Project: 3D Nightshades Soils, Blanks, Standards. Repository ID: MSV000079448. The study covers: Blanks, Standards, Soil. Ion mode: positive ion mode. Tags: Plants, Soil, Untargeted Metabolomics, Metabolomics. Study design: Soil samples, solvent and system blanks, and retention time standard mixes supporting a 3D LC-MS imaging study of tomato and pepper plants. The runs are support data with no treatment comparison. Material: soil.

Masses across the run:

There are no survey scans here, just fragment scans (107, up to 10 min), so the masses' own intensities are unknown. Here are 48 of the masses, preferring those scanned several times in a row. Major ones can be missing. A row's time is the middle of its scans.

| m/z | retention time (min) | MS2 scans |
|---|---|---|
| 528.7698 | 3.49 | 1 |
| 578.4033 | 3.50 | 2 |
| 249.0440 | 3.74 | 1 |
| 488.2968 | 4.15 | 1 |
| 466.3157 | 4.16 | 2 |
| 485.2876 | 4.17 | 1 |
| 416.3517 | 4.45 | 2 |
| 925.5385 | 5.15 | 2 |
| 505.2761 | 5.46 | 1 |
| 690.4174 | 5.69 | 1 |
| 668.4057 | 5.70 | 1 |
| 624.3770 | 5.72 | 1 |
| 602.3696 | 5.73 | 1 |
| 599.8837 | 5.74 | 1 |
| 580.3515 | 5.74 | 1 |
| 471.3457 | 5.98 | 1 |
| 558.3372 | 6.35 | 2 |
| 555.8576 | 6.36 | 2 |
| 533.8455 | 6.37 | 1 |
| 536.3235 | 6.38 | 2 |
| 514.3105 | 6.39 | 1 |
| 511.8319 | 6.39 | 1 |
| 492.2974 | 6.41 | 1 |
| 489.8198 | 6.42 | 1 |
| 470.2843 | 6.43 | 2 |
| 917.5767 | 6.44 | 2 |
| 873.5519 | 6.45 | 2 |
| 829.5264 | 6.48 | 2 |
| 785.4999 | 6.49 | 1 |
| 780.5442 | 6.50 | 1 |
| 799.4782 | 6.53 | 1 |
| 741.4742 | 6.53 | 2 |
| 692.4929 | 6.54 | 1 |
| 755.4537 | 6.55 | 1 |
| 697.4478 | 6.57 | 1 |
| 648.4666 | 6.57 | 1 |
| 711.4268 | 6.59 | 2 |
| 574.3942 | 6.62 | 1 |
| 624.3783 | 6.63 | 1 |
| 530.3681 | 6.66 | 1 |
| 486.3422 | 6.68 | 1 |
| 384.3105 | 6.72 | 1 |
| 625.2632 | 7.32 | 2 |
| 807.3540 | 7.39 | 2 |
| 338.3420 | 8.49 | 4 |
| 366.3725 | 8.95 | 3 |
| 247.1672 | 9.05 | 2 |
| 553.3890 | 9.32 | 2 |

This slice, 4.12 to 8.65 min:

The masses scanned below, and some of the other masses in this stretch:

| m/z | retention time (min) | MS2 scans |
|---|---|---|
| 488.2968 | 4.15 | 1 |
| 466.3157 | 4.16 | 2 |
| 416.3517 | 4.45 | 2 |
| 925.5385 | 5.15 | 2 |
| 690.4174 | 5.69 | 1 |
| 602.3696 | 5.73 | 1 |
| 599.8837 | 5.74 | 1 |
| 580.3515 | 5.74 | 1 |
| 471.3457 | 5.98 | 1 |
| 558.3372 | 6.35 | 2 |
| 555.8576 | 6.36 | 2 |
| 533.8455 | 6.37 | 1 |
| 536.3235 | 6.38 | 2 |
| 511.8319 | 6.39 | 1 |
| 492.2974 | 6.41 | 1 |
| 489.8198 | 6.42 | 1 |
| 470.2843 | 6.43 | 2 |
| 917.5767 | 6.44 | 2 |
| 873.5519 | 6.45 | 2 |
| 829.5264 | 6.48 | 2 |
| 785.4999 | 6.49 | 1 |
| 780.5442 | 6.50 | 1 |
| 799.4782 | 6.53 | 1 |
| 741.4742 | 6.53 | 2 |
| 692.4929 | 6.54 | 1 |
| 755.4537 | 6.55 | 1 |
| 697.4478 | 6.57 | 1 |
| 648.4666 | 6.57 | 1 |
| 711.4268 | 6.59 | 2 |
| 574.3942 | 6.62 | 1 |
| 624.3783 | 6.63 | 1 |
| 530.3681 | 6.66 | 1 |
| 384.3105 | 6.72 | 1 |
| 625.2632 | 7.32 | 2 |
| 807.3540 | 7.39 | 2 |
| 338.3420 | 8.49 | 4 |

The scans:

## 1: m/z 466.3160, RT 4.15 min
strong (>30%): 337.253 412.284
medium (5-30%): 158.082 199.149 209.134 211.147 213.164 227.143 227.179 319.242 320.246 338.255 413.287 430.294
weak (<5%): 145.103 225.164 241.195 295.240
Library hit: glycocholic acid; C26H43NO6; [M+H]+; CC(CCC(=O)NCC(=O)O)C1CCC2C3C(O)CC4CC(O)CCC4(C)C3CC(O)C12C.
Assigned peaks: 158.082 C7H12NO3+ | 199.149 C15H19+ | 209.134 C16H17+ | 211.147 C16H19+ | 213.164 C16H21+ | 225.164 C17H21+ | 227.143 C16H19O+ | 227.179 C17H23+ | 241.195 C18H25+ | 319.242 C24H31+ | 337.253 C24H33O+ | 412.284 C26H38NO3+ (3 H2O lost) | 430.294 C26H40NO4+ (2 H2O lost)

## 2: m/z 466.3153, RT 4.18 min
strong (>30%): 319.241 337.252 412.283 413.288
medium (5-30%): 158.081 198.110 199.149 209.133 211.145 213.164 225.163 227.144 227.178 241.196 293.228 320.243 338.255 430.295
C26H43NO6, [M+H]+: glycocholic acid or an isomer (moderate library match). CC(CCC(=O)NCC(=O)O)C1CCC2C3C(O)CC4CC(O)CCC4(C)C3CC(O)C12C.
Assigned peaks: 158.081 C7H12NO3+ | 198.110 C10H16NO3+ | 199.149 C15H19+ | 209.133 C16H17+ | 213.164 C16H21+ | 225.163 C17H21+ | 227.144 C16H19O+ | 227.178 C17H23+ | 241.196 C18H25+ | 319.241 C24H31+ | 337.252 C24H33O+ | 412.283 C26H38NO3+ (3 H2O lost) | 430.295 C26H40NO4+ (2 H2O lost)

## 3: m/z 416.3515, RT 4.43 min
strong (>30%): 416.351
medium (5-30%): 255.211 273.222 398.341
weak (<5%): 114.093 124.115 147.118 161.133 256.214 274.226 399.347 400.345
Tentative: Tomatidine (C27H45NO2, [M+H]+), C12CC3OC4(CCC(C)CN4)C(C)C3C1(C)CCC1C2CCC2CC(O)CCC21C, or a close isomer.
Assigned peaks: 161.133 C12H17+ | 255.211 C19H27+ (C8H19NO2 lost) | 273.222 C19H29O+ (C8H17NO lost) | 398.341 C27H44NO+ (H2O lost) | 416.351 precursor

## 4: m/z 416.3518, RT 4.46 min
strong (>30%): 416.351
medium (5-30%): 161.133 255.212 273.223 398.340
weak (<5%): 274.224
Tomatidine, CC1CCC2(NC1)OC1CC3C4CCC5CC(O)CCC5(C)C4CCC3(C)C1C2C or a close isomer (C27H45NO2, [M+H]+). Class: Steroids and steroid derivatives.
Ranked candidates for C27H45NO2 [M+H]+: Tomatidine, CC1CCC2(NC1)OC1CC3C4CCC5CC(O)CCC5(C)C4CCC3(C)C1C2C (0.45) | none of these (0.55)
Assigned peaks: 161.133 C12H17+ | 255.212 C19H27+ (C8H19NO2 lost) | 273.223 C19H29O+ (C8H17NO lost) | 398.340 C27H44NO+ (H2O lost) | 416.351 precursor

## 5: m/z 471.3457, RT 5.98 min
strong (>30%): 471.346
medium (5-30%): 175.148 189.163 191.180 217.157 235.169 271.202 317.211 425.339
Ion C30H47O4+, likely [M+H]+ of C30H46O4; structure open.
Ranked candidates for C30H46O4 [M+H]+: enoxolone, CC1(C(=O)O)CCC2(C)CCC3(C)C(=CC(=O)C4C5(C)CCC(O)C(C)(C)C5CCC43C)C2C1 (0.32) | Obtusilin, CC1CCC2(C(=O)O)CCC3(C)C(=CC(=O)C4C5(C)CCC(O)C(C)(C)C5CCC43C)C2C1C (0.08) | CC1(C(=O)O)CCC2(C)CCC3(C)C(C(=O)C=C4C5(C)CCC(O)C(C)(C)C5CCC43C)C2C1 (0.05) | CC1(C)CCC2(C(=O)O)CCC3(C)C(=CC(=O)C4C5(C)CCC(O)C(C)(C)C5CCC43C)C2C1 (0.04) | none of these (0.51)
Assigned peaks: 175.148 C13H19+ | 189.163 C14H21+ | 191.180 C14H23+ | 217.157 C15H21O+ | 235.169 C15H23O2+ | 317.211 C20H29O3+ (C10H18O lost) | 425.339 C29H45O2+ (CH2O2 lost) | 471.346 precursor

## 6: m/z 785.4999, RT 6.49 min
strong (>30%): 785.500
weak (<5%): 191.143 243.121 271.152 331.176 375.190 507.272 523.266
[M+Na]+ of C40H74O13; best candidate, uncertain: CCC(C)(C)c1ccc(OCCOCCOCCOCCOCCOCCOCCOCCOCCOCCOCCOCCO)c(C(C)(C)CC)c1. Another ion of the same compound would help confirm this.
Assigned peaks: 191.143 C13H19O+ | 507.272 C22H44NaO11+ | 523.266 C22H44NaO12+ | 785.500 precursor

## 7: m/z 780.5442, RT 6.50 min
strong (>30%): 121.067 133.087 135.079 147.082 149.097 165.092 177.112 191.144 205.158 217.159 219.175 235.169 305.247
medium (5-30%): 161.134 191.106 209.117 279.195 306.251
Appears at about the same time as scan 6, and together they fit one molecule, C40H74O13, as [M+Na]+ there and [M+NH4]+ here. [M+NH4]+ of C40H74O13, probably CCC(C)(C)c1ccc(OCCOCCOCCOCCOCCOCCOCCOCCOCCOCCOCCOCCO)c(C(C)(C)CC)c1.
Ranked candidates for C40H74O13 [M+NH4]+: CCC(C)(C)c1ccc(OCCOCCOCCOCCOCCOCCOCCOCCOCCOCCOCCOCCO)c(C(C)(C)CC)c1 (0.70) | none of these (0.30)
Assigned peaks: 133.087 C6H13O3+ | 135.079 C9H11O+ | 147.082 C10H11O+ | 149.097 C10H13O+ | 161.134 C12H17+ | 165.092 C10H13O2+ | 177.112 C8H17O4+ | 191.106 C12H15O2+ | 191.144 C13H19O+ | 205.158 C14H21O+ | 209.117 C12H17O3+ | 217.159 C15H21O+ | 219.175 C15H23O+ | 235.169 C15H23O2+ | 279.195 C17H27O3+ | 305.247 C20H33O2+

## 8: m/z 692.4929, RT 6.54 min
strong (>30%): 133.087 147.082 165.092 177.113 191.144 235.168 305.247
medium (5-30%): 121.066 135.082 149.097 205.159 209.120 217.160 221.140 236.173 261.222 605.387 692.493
Composition C36H70NO11+; not identified further. Class: Benzene and substituted derivatives.
Assigned peaks: 121.066 C8H9O+ | 133.087 C6H13O3+ | 147.082 C10H11O+ | 149.097 C10H13O+ | 165.092 C10H13O2+ | 177.113 C8H17O4+ | 191.144 C13H19O+ | 205.159 C14H21O+ | 217.160 C15H21O+ | 235.168 C15H23O2+ | 261.222 C18H29O+ | 305.247 C20H33O2+ | 605.387 C31H57O11+ (C5H13N lost) | 692.493 precursor

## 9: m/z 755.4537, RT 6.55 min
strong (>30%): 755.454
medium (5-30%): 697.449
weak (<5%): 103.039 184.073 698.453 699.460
Tentative formulas, best first: C40H67O13+ 0.19.

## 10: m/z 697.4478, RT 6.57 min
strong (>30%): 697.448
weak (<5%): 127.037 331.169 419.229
[M+Na]+ of C36H66O11; best candidate, uncertain: CCCCCc1ccc(OCCOCCOCCOCCOCCOCCOCCOCCOCCOCCO)c(CCCCC)c1. This scan alone may not settle the call.
Ranked candidates for C36H66O11 [M+Na]+: CCCCCc1ccc(OCCOCCOCCOCCOCCOCCOCCOCCOCCOCCO)c(CCCCC)c1 (0.53) | none of these (0.47)

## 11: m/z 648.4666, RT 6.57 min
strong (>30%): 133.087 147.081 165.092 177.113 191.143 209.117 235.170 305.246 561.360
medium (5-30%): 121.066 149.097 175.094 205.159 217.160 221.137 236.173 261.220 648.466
[M+NH4]+ of C34H62O10; best candidate, uncertain: CCC(C)(C)c1ccc(OCCOCCOCCOCCOCCOCCOCCOCCOCCO)c(C(C)(C)CC)c1. Class: Benzene and substituted derivatives.
Ranked candidates for C34H62O10 [M+NH4]+: CCC(C)(C)c1ccc(OCCOCCOCCOCCOCCOCCOCCOCCOCCO)c(C(C)(C)CC)c1 (0.68) | none of these (0.32)
Assigned peaks: 121.066 C8H9O+ | 147.081 C10H11O+ | 149.097 C10H13O+ | 165.092 C10H13O2+ | 175.094 C8H15O4+ | 191.143 C13H19O+ | 205.159 C14H21O+ | 209.117 C12H17O3+ | 217.160 C15H21O+ | 235.170 C15H23O2+ | 261.220 C18H29O+ | 305.246 C20H33O2+ | 561.360 C29H53O10+ (C5H13N lost) | 648.466 precursor

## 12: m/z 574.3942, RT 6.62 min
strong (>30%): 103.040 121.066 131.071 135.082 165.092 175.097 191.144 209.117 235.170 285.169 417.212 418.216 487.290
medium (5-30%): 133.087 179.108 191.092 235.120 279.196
Composition C30H56NO9+; not identified further.
Assigned peaks: 103.040 C4H7O3+ | 121.066 C8H9O+ | 131.071 C6H11O3+ | 133.087 C6H13O3+ | 135.082 C9H11O+ | 165.092 C10H13O2+ | 175.097 C8H15O4+ | 179.108 C11H15O2+ | 191.092 C8H15O5+ | 191.144 C13H19O+ | 209.117 C12H17O3+ | 235.170 C15H23O2+ | 279.196 C17H27O3+ | 285.169 C15H25O5+ | 417.212 C20H33O9+ (C10H23N lost) | 487.290 C25H43O9+ (C5H13N lost)

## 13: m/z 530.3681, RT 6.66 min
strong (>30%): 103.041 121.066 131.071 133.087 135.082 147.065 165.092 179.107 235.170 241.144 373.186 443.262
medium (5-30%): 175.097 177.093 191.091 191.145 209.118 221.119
Composition C28H52NO8+; not identified further. Class: Benzene and substituted derivatives.
Assigned peaks: 121.066 C8H9O+ | 131.071 C6H11O3+ | 135.082 C9H11O+ | 147.065 C6H11O4+ | 165.092 C10H13O2+ | 175.097 C8H15O4+ | 177.093 C11H13O2+ | 179.107 C11H15O2+ | 191.091 C8H15O5+ | 209.118 C12H17O3+ | 221.119 C13H17O3+ | 235.170 C15H23O2+ | 241.144 C13H21O4+ | 373.186 C18H29O8+ (C10H23N lost) | 443.262 C23H39O8+ (C5H13N lost)

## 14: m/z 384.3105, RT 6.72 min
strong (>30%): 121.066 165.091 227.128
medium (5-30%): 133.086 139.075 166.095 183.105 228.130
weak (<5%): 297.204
Ion C22H42NO4+, likely [M+NH4]+ of C22H38O4; structure open. Class: Benzene and substituted derivatives.
Assigned peaks: 121.066 C8H9O+ | 139.075 C8H11O2+ | 165.091 C10H13O2+ | 227.128 C12H19O4+ (C10H23N lost) | 297.204 C17H29O4+ (C5H13N lost)

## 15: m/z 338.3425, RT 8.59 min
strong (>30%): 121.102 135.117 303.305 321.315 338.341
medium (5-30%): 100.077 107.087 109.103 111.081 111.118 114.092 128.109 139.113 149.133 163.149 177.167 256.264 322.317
[M+H]+ of FA 22:1 amide, C22H43NO.
Assigned peaks: 107.087 C8H11+ | 111.081 C7H11O+ | 111.118 C8H15+ | 114.092 C6H12NO+ | 121.102 C9H13+ | 128.109 C7H14NO+ | 135.117 C10H15+ | 139.113 C9H15O+ (C13H29N lost) | 149.133 C11H17+ | 163.149 C12H19+ | 256.264 C16H34NO+ (C6H10 lost) | 303.305 C22H39+ (H2O + NH3 lost) | 321.315 C22H41O+ (NH3 lost) | 338.341 precursor

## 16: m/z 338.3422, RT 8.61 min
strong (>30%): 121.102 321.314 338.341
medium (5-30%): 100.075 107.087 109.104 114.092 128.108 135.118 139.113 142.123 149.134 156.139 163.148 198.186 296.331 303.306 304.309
[M+H]+ of FA 22:1 amide, C22H43NO.
Assigned peaks: 100.075 C5H10NO+ | 114.092 C6H12NO+ | 121.102 C9H13+ | 128.108 C7H14NO+ | 135.118 C10H15+ | 139.113 C9H15O+ (C13H29N lost) | 142.123 C8H16NO+ (C14H28 lost) | 149.134 C11H17+ | 156.139 C9H18NO+ (C13H26 lost) | 163.148 C12H19+ | 198.186 C12H24NO+ (C10H20 lost) | 296.331 C20H42N+ (C2H2O lost) | 303.306 C22H39+ (H2O + NH3 lost) | 321.314 C22H41O+ (NH3 lost) | 338.341 precursor

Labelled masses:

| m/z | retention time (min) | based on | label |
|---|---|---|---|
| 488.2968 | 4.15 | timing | probably [M+Na]+ of the molecule that gives 466.3157 (putatively glycocholic acid) |
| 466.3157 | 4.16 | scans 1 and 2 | putatively glycocholic acid, C26H43NO6 [M+H]+ |
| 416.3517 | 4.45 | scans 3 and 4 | Tomatidine or an isomer, C27H45NO2 [M+H]+ |
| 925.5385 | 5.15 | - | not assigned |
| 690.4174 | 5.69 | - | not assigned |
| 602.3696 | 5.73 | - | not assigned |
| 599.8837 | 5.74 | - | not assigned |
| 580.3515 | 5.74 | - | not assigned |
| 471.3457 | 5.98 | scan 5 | probably C30H46O4 [M+H]+ |
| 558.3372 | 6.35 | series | likely a PEG-type polymer or detergent, one of a series with steps of C2H4O |
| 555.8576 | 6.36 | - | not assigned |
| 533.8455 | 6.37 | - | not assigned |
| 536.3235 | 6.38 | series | likely a PEG-type polymer or detergent, one of a series with steps of C2H4O |
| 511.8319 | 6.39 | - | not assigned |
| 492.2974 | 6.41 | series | likely a PEG-type polymer or detergent, one of a series with steps of C2H4O |
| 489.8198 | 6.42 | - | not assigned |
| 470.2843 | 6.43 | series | likely a PEG-type polymer or detergent, one of a series with steps of C2H4O |
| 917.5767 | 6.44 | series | likely a PEG-type polymer or detergent, one of a series with steps of C2H4O |
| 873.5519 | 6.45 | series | likely a PEG-type polymer or detergent, one of a series with steps of C2H4O |
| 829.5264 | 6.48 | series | likely a PEG-type polymer or detergent, one of a series with steps of C2H4O |
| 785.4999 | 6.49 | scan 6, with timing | probably [M+Na]+ of the molecule that gives 780.5442 (C40H74O13), usually a lab contaminant |
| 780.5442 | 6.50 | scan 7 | likely CCC(C)(C)c1ccc(OCCOCCOCCOCCOCCOCCOCCOCCOCCOCCOCCOCCO)c(C(C)(C)CC)c1, C40H74O13 [M+NH4]+, usually a lab contaminant |
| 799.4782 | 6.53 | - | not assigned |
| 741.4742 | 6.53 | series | likely a PEG-type polymer or detergent, one of a series with steps of C2H4O |
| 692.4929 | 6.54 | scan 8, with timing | probably [M+NH4]+ of the molecule that gives 697.4478 (C36H66O11), usually a lab contaminant |
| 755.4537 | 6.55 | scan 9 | not assigned |
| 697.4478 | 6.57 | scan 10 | tentatively CCCCCc1ccc(OCCOCCOCCOCCOCCOCCOCCOCCOCCOCCO)c(CCCCC)c1, C36H66O11 [M+Na]+, usually a lab contaminant |
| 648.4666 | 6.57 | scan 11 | tentatively CCC(C)(C)c1ccc(OCCOCCOCCOCCOCCOCCOCCOCCOCCO)c(C(C)(C)CC)c1, C34H62O10 [M+NH4]+, usually a lab contaminant |
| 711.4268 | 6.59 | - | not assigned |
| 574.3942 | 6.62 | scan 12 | C30H56NO9+ |
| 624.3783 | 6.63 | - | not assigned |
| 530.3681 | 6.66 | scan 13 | C28H52NO8+ |
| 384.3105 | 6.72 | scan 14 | probably C22H38O4 [M+NH4]+ |
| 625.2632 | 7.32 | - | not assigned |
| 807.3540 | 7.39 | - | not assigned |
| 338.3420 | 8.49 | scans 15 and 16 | FA 22:1 amide, C22H43NO [M+H]+, usually a lab contaminant |

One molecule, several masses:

- At 4.16 min, 2 masses probably come from one molecule, putatively glycocholic acid (C26H43NO6): 466.3157 [M+H]+ and 488.2968 [M+Na]+.
- At 6.50 min, 2 masses probably come from one molecule, likely CCC(C)(C)c1ccc(OCCOCCOCCOCCOCCOCCOCCOCCOCCOCCOCCOCCO)c(C(C)(C)CC)c1 (C40H74O13), usually a lab contaminant: 780.5442 [M+NH4]+ and 785.4999 [M+Na]+.
- At 6.57 min, 2 masses probably come from one molecule, tentatively CCCCCc1ccc(OCCOCCOCCOCCOCCOCCOCCOCCOCCOCCO)c(CCCCC)c1 (C36H66O11), usually a lab contaminant: 697.4478 [M+Na]+ and 692.4929 [M+NH4]+.